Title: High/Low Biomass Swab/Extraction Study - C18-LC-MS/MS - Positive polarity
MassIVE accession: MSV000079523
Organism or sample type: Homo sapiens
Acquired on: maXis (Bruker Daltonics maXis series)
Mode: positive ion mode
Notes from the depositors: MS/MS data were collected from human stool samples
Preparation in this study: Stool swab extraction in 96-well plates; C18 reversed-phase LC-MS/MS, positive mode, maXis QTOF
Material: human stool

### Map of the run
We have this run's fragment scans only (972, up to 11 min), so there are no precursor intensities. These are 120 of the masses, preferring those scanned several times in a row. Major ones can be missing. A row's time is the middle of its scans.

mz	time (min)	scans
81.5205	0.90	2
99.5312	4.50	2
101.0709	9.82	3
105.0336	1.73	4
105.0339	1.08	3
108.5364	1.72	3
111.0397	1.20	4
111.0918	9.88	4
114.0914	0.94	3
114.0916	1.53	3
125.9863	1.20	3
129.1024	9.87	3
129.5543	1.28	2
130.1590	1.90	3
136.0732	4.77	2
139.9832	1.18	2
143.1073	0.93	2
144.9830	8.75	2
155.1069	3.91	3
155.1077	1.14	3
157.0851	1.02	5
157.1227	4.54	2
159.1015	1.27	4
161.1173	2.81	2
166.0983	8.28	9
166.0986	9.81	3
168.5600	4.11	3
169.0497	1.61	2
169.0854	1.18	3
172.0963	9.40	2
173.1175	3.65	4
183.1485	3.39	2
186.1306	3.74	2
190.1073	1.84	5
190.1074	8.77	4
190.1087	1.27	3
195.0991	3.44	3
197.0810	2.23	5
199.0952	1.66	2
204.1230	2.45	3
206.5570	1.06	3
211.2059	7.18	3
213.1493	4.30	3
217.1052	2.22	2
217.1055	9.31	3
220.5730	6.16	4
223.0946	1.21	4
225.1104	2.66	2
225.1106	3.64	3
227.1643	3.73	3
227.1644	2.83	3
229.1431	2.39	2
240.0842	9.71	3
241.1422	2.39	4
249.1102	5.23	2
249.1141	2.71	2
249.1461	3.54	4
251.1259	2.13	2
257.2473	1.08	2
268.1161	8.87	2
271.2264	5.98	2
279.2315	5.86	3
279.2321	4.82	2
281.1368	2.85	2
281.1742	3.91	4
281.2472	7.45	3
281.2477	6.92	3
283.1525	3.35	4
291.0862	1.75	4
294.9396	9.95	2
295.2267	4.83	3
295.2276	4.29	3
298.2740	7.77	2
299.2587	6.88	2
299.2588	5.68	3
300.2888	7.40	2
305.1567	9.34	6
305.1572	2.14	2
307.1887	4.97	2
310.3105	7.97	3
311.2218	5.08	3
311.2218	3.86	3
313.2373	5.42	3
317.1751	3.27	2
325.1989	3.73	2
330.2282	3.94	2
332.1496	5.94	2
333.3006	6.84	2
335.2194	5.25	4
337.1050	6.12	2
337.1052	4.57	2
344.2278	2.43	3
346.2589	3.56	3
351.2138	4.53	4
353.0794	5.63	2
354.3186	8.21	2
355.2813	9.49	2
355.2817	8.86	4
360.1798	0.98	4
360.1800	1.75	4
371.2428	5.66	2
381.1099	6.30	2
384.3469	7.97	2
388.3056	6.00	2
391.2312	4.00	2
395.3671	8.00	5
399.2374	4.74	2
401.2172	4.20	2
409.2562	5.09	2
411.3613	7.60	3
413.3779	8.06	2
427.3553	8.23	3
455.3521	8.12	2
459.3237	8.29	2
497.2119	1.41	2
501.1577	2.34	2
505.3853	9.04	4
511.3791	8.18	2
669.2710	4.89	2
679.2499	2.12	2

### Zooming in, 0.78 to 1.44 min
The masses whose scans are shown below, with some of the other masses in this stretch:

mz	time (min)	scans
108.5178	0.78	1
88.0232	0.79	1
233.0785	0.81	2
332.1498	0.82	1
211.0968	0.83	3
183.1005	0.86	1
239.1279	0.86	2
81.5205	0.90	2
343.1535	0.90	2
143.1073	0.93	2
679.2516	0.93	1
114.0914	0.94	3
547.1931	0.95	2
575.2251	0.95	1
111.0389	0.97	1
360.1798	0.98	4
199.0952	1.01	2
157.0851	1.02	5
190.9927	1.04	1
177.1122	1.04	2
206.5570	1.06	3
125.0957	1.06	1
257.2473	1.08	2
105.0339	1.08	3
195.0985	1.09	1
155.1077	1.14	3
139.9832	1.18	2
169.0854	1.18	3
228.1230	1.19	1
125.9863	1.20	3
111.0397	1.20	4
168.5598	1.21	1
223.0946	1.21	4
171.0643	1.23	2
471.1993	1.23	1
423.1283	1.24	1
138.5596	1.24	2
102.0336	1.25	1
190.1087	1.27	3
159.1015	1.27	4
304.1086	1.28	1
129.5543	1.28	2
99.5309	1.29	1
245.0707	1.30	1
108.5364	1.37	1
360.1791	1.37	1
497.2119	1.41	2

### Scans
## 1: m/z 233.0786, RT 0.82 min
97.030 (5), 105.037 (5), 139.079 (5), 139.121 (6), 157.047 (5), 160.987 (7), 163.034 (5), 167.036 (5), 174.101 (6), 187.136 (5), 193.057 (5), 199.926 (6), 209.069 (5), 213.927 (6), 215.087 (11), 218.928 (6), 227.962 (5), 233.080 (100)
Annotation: Ion formula probably C11H14NaO4+. Another ion of the same compound would help confirm this.

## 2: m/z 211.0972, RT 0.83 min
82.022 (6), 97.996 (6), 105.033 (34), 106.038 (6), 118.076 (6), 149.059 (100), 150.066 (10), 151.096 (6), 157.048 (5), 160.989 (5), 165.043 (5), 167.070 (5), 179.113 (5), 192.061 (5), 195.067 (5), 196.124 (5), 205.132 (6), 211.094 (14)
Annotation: [M+H]+ of C11H14O4; best candidate, uncertain: 2-(2-Hydroxyethoxy)ethyl benzoate, O=C(OCCOCCO)c1ccccc1.
Structure candidates for C11H14O4 [M+H]+, most likely first: 2-(2-Hydroxyethoxy)ethyl benzoate, O=C(OCCOCCO)c1ccccc1 (69%); other (31%)
Fragment ions: 105.033 C7H5O+; 149.059 C9H9O2+ (C2H6O2 lost); 167.070 C9H11O3+ (C2H4O lost)

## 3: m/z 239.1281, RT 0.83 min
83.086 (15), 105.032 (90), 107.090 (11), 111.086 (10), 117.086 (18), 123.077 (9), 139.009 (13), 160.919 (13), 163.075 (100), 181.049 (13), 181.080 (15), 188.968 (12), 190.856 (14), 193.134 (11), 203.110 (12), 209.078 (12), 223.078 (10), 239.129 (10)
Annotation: C13H19O4+; most likely C13H18O4 as [M+H]+. No structure assigned. Class: Benzene and substituted derivatives.
Structure candidates for C13H18O4 [M+H]+, most likely first: 1-(2-hydroxypropoxy)propan-2-yl benzoate, CC(O)COCC(C)OC(=O)c1ccccc1 (38%); other (62%)
Fragment ions: 83.086 C6H11+; 105.032 C7H5O+; 163.075 C10H11O2+ (C3H8O2 lost); 181.049 C9H9O4+ (C4H10 lost); 239.129 C13H19O4+ precursor

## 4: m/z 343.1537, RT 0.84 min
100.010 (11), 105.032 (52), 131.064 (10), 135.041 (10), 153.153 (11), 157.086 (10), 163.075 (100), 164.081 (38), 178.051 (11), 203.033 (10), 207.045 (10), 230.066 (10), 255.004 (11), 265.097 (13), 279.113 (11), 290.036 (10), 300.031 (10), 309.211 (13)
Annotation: Likely Di(propylene glycol) dibenzoate, CC(COCC(C)OC(=O)c1ccccc1)OC(=O)c1ccccc1 or a close isomer (C20H22O5, [M+H]+). Much of the strong signal is not assigned to this ion.

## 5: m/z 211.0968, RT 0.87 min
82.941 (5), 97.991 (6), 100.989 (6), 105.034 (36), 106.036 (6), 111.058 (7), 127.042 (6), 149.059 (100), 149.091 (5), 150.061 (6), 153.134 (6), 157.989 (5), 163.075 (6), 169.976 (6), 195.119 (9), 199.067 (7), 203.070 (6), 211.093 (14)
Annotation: C11H15O4+; most likely C11H14O4 as [M+H]+. No structure assigned.
Structure candidates for C11H14O4 [M+H]+, most likely first: 2-(2-Hydroxyethoxy)ethyl benzoate, O=C(OCCOCCO)c1ccccc1 (39%); other (61%)
Fragment ions: 105.034 C7H5O+; 149.059 C9H9O2+ (C2H6O2 lost); 163.075 C10H11O2+ (CH4O2 lost)

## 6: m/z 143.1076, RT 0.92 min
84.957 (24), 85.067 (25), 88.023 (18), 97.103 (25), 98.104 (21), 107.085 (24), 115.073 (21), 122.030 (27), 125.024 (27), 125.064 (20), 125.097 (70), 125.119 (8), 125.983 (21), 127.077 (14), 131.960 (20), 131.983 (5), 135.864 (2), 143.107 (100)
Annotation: The ion is C8H15O2+.

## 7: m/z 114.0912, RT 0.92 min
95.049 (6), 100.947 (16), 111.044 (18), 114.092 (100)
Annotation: Ion formula probably C6H12NO+.

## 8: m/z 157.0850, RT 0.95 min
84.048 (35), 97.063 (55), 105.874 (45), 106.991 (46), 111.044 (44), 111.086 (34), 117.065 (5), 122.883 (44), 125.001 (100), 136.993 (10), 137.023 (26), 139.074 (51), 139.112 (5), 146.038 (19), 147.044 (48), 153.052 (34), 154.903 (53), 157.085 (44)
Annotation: Ion formula probably C6H14NaO3+. Another ion of the same compound would help confirm this. Much of the strong signal is not assigned to this ion.

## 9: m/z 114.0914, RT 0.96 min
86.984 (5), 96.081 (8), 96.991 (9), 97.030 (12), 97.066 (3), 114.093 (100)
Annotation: C6H12NO+; most likely C6H11NO as [M+H]+. No structure assigned.

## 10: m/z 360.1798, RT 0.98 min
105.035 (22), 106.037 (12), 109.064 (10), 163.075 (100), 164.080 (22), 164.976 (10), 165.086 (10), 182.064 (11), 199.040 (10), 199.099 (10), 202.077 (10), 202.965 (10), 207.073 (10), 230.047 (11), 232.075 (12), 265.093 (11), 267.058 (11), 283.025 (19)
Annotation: C20H26NO5+; most likely C20H25NO5 as [M+H]+. No structure assigned. A better scan would help confirm this.
Fragment ions: 105.035 C7H5O+; 109.064 C7H9O+; 163.075 C10H11O2+; 199.040 C12H7O3+; 230.047 C12H8NO4+

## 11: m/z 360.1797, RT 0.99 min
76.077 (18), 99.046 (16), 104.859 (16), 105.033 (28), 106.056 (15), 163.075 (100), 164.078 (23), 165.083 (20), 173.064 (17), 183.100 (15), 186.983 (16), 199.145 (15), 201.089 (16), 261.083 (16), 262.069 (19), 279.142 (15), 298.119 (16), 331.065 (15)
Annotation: Ion formula probably C20H26NO5+. A better scan would help confirm this. Much of the strong signal is not assigned to this ion.

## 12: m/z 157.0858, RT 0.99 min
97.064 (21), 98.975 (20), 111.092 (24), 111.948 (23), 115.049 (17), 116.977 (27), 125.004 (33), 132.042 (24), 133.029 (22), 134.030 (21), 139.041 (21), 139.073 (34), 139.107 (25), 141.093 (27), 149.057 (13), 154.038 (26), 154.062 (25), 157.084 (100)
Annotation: Precursor loses C2H4O2 to 97.064. Fragments with one fitting formula: 111.092 C6H11N2+.

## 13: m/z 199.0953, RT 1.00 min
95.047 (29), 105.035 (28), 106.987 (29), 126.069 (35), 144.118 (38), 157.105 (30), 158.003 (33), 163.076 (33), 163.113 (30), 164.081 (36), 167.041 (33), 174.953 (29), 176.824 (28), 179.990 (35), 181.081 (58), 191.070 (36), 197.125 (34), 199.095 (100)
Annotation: Ion formula probably C10H15O4+. A better scan would help confirm this. Much of the strong signal is not assigned to this ion.

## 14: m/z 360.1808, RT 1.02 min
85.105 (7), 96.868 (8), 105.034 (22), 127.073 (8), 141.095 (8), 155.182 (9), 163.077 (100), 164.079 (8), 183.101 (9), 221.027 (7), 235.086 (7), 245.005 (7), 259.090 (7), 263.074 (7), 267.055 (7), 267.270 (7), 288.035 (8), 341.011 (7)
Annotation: Ion formula probably C20H26NO5+.
Fragment ions: 105.034 C7H5O+; 163.077 C10H11O2+; 183.101 C10H15O3+

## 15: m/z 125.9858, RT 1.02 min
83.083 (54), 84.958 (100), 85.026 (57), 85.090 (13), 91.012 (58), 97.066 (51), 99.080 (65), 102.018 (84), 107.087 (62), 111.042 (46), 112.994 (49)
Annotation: Unassigned.

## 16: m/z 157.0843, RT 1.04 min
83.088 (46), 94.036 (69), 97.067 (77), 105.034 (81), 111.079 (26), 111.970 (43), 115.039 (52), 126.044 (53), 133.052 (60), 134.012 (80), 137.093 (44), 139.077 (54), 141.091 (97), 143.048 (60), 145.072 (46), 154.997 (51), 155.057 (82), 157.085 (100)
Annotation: The ion is C6H14NaO3+. Another ion of the same compound would help confirm this. Much of the strong signal is not assigned to this ion.

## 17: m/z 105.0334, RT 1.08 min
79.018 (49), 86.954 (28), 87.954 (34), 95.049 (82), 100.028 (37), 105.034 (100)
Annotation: Ion formula probably C7H5O+. A better scan would help confirm this.

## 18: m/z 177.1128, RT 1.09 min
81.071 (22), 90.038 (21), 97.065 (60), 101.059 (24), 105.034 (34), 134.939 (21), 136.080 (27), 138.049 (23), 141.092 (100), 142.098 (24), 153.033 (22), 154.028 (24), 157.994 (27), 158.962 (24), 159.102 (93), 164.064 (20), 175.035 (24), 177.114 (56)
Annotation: C8H17O4+; most likely C8H16O4 as [M+H]+. No structure assigned.

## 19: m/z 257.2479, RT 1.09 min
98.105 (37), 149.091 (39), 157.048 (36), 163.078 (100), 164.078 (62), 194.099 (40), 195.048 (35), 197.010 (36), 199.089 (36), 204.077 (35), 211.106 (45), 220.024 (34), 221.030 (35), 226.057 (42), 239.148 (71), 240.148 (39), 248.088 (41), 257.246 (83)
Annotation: Ion formula probably C16H33O2+. A better scan would help confirm this. Much of the strong signal is not assigned to this ion.

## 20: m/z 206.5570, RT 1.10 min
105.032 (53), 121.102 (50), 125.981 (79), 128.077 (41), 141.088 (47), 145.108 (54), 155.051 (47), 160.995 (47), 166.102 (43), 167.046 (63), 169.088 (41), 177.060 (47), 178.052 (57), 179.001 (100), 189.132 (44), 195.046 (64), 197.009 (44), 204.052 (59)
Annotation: No confident match or formula.

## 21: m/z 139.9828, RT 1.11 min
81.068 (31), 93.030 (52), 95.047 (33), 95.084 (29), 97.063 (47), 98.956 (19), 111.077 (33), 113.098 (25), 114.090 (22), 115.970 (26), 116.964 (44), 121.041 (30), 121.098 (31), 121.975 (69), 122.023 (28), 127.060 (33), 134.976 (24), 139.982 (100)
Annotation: Reads as inorganic or metal-containing ion. A better scan would help confirm this.

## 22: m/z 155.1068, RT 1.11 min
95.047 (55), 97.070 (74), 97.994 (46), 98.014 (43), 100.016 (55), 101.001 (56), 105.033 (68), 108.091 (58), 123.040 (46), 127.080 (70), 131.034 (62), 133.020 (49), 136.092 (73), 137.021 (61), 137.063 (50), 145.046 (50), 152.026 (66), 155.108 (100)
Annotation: Ion formula probably C9H15O2+. Much of the strong signal is not assigned to this ion.

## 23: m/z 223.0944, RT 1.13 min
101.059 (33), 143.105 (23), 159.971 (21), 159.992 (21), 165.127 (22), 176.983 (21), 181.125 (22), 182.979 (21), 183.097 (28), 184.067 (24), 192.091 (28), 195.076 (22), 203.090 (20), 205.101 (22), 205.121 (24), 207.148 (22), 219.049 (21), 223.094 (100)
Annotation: Ion formula probably C10H16NaO4+. Another ion of the same compound would help confirm this. Much of the strong signal is not assigned to this ion.

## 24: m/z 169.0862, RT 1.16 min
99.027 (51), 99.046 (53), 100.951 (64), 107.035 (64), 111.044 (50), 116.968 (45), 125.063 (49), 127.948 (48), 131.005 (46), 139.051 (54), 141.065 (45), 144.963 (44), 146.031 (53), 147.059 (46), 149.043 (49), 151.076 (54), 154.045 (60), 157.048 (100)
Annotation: Ion formula probably C9H13O3+. Much of the strong signal is not assigned to this ion.

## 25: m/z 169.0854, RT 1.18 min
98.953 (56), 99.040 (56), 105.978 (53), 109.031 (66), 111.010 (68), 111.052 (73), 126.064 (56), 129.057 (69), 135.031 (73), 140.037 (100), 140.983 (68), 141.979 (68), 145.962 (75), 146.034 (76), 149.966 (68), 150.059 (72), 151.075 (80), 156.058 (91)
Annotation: Ion formula probably C9H13O3+. A better scan would help confirm this. Much of the strong signal is not assigned to this ion.

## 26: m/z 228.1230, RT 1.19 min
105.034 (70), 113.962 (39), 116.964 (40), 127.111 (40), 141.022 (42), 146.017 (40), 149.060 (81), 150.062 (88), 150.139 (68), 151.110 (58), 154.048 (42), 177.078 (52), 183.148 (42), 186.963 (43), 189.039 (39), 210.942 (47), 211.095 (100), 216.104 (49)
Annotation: Ion formula probably C11H18NO4+. Much of the strong signal is not assigned to this ion.

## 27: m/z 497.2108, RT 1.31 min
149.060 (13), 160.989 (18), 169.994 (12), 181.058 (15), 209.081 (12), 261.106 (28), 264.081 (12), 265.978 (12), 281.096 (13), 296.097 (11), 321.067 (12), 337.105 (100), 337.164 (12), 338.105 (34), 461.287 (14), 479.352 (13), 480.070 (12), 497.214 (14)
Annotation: Ranked ion formulas (unconfirmed): C27H33N2O5S+ 0.09.

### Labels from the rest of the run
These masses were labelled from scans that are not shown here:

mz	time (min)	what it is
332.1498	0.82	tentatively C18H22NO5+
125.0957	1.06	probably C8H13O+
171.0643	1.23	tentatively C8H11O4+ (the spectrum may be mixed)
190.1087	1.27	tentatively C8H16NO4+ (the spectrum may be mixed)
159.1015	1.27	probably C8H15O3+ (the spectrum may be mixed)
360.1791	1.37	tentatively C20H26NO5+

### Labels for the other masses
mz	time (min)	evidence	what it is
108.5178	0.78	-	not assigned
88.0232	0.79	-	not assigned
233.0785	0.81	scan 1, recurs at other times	tentatively C11H14NaO4+ (perhaps background, or a peak's tail)
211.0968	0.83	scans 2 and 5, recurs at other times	tentatively 2-(2-Hydroxyethoxy)ethyl benzoate, C11H14O4 [M+H]+, usually a lab contaminant (perhaps background, or a peak's tail)
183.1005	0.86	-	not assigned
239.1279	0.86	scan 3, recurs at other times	probably C13H18O4 [M+H]+ (perhaps background, or a peak's tail)
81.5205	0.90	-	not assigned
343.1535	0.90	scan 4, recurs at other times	likely Di(propylene glycol) dibenzoate or an isomer, C20H22O5 [M+H]+ (the spectrum may be mixed), usually a lab contaminant (perhaps background, or a peak's tail)
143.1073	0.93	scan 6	probably C8H15O2+
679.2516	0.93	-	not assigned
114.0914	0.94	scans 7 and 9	probably C6H11NO [M+H]+
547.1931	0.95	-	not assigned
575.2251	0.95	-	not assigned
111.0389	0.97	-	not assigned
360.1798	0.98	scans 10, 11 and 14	probably C20H25NO5 [M+H]+
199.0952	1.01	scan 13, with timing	tentatively C10H15O4+ (the spectrum may be mixed), though it may just be [M+Na]+ of the molecule that gives 177.1122 (C8H16O4)
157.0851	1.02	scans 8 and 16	tentatively C6H14NaO3+ (the spectrum may be mixed)
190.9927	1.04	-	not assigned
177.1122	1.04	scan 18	probably C8H16O4 [M+H]+
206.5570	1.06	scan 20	not assigned
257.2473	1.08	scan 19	tentatively C16H33O2+ (the spectrum may be mixed)
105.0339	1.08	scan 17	tentatively C7H5O+
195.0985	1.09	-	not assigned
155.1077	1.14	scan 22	tentatively C9H15O2+ (the spectrum may be mixed)
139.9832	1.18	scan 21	probably an inorganic or metal-containing ion
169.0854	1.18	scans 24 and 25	tentatively C9H13O3+ (the spectrum may be mixed)
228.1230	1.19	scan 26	tentatively C11H18NO4+ (the spectrum may be mixed)
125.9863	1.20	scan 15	not assigned
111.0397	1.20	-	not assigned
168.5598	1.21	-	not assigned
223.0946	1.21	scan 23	tentatively C10H16NaO4+ (the spectrum may be mixed)
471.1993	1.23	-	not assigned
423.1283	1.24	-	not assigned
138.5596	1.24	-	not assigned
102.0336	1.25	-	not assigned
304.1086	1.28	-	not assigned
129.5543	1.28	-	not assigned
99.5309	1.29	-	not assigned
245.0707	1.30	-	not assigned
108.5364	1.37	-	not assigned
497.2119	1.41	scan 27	not assigned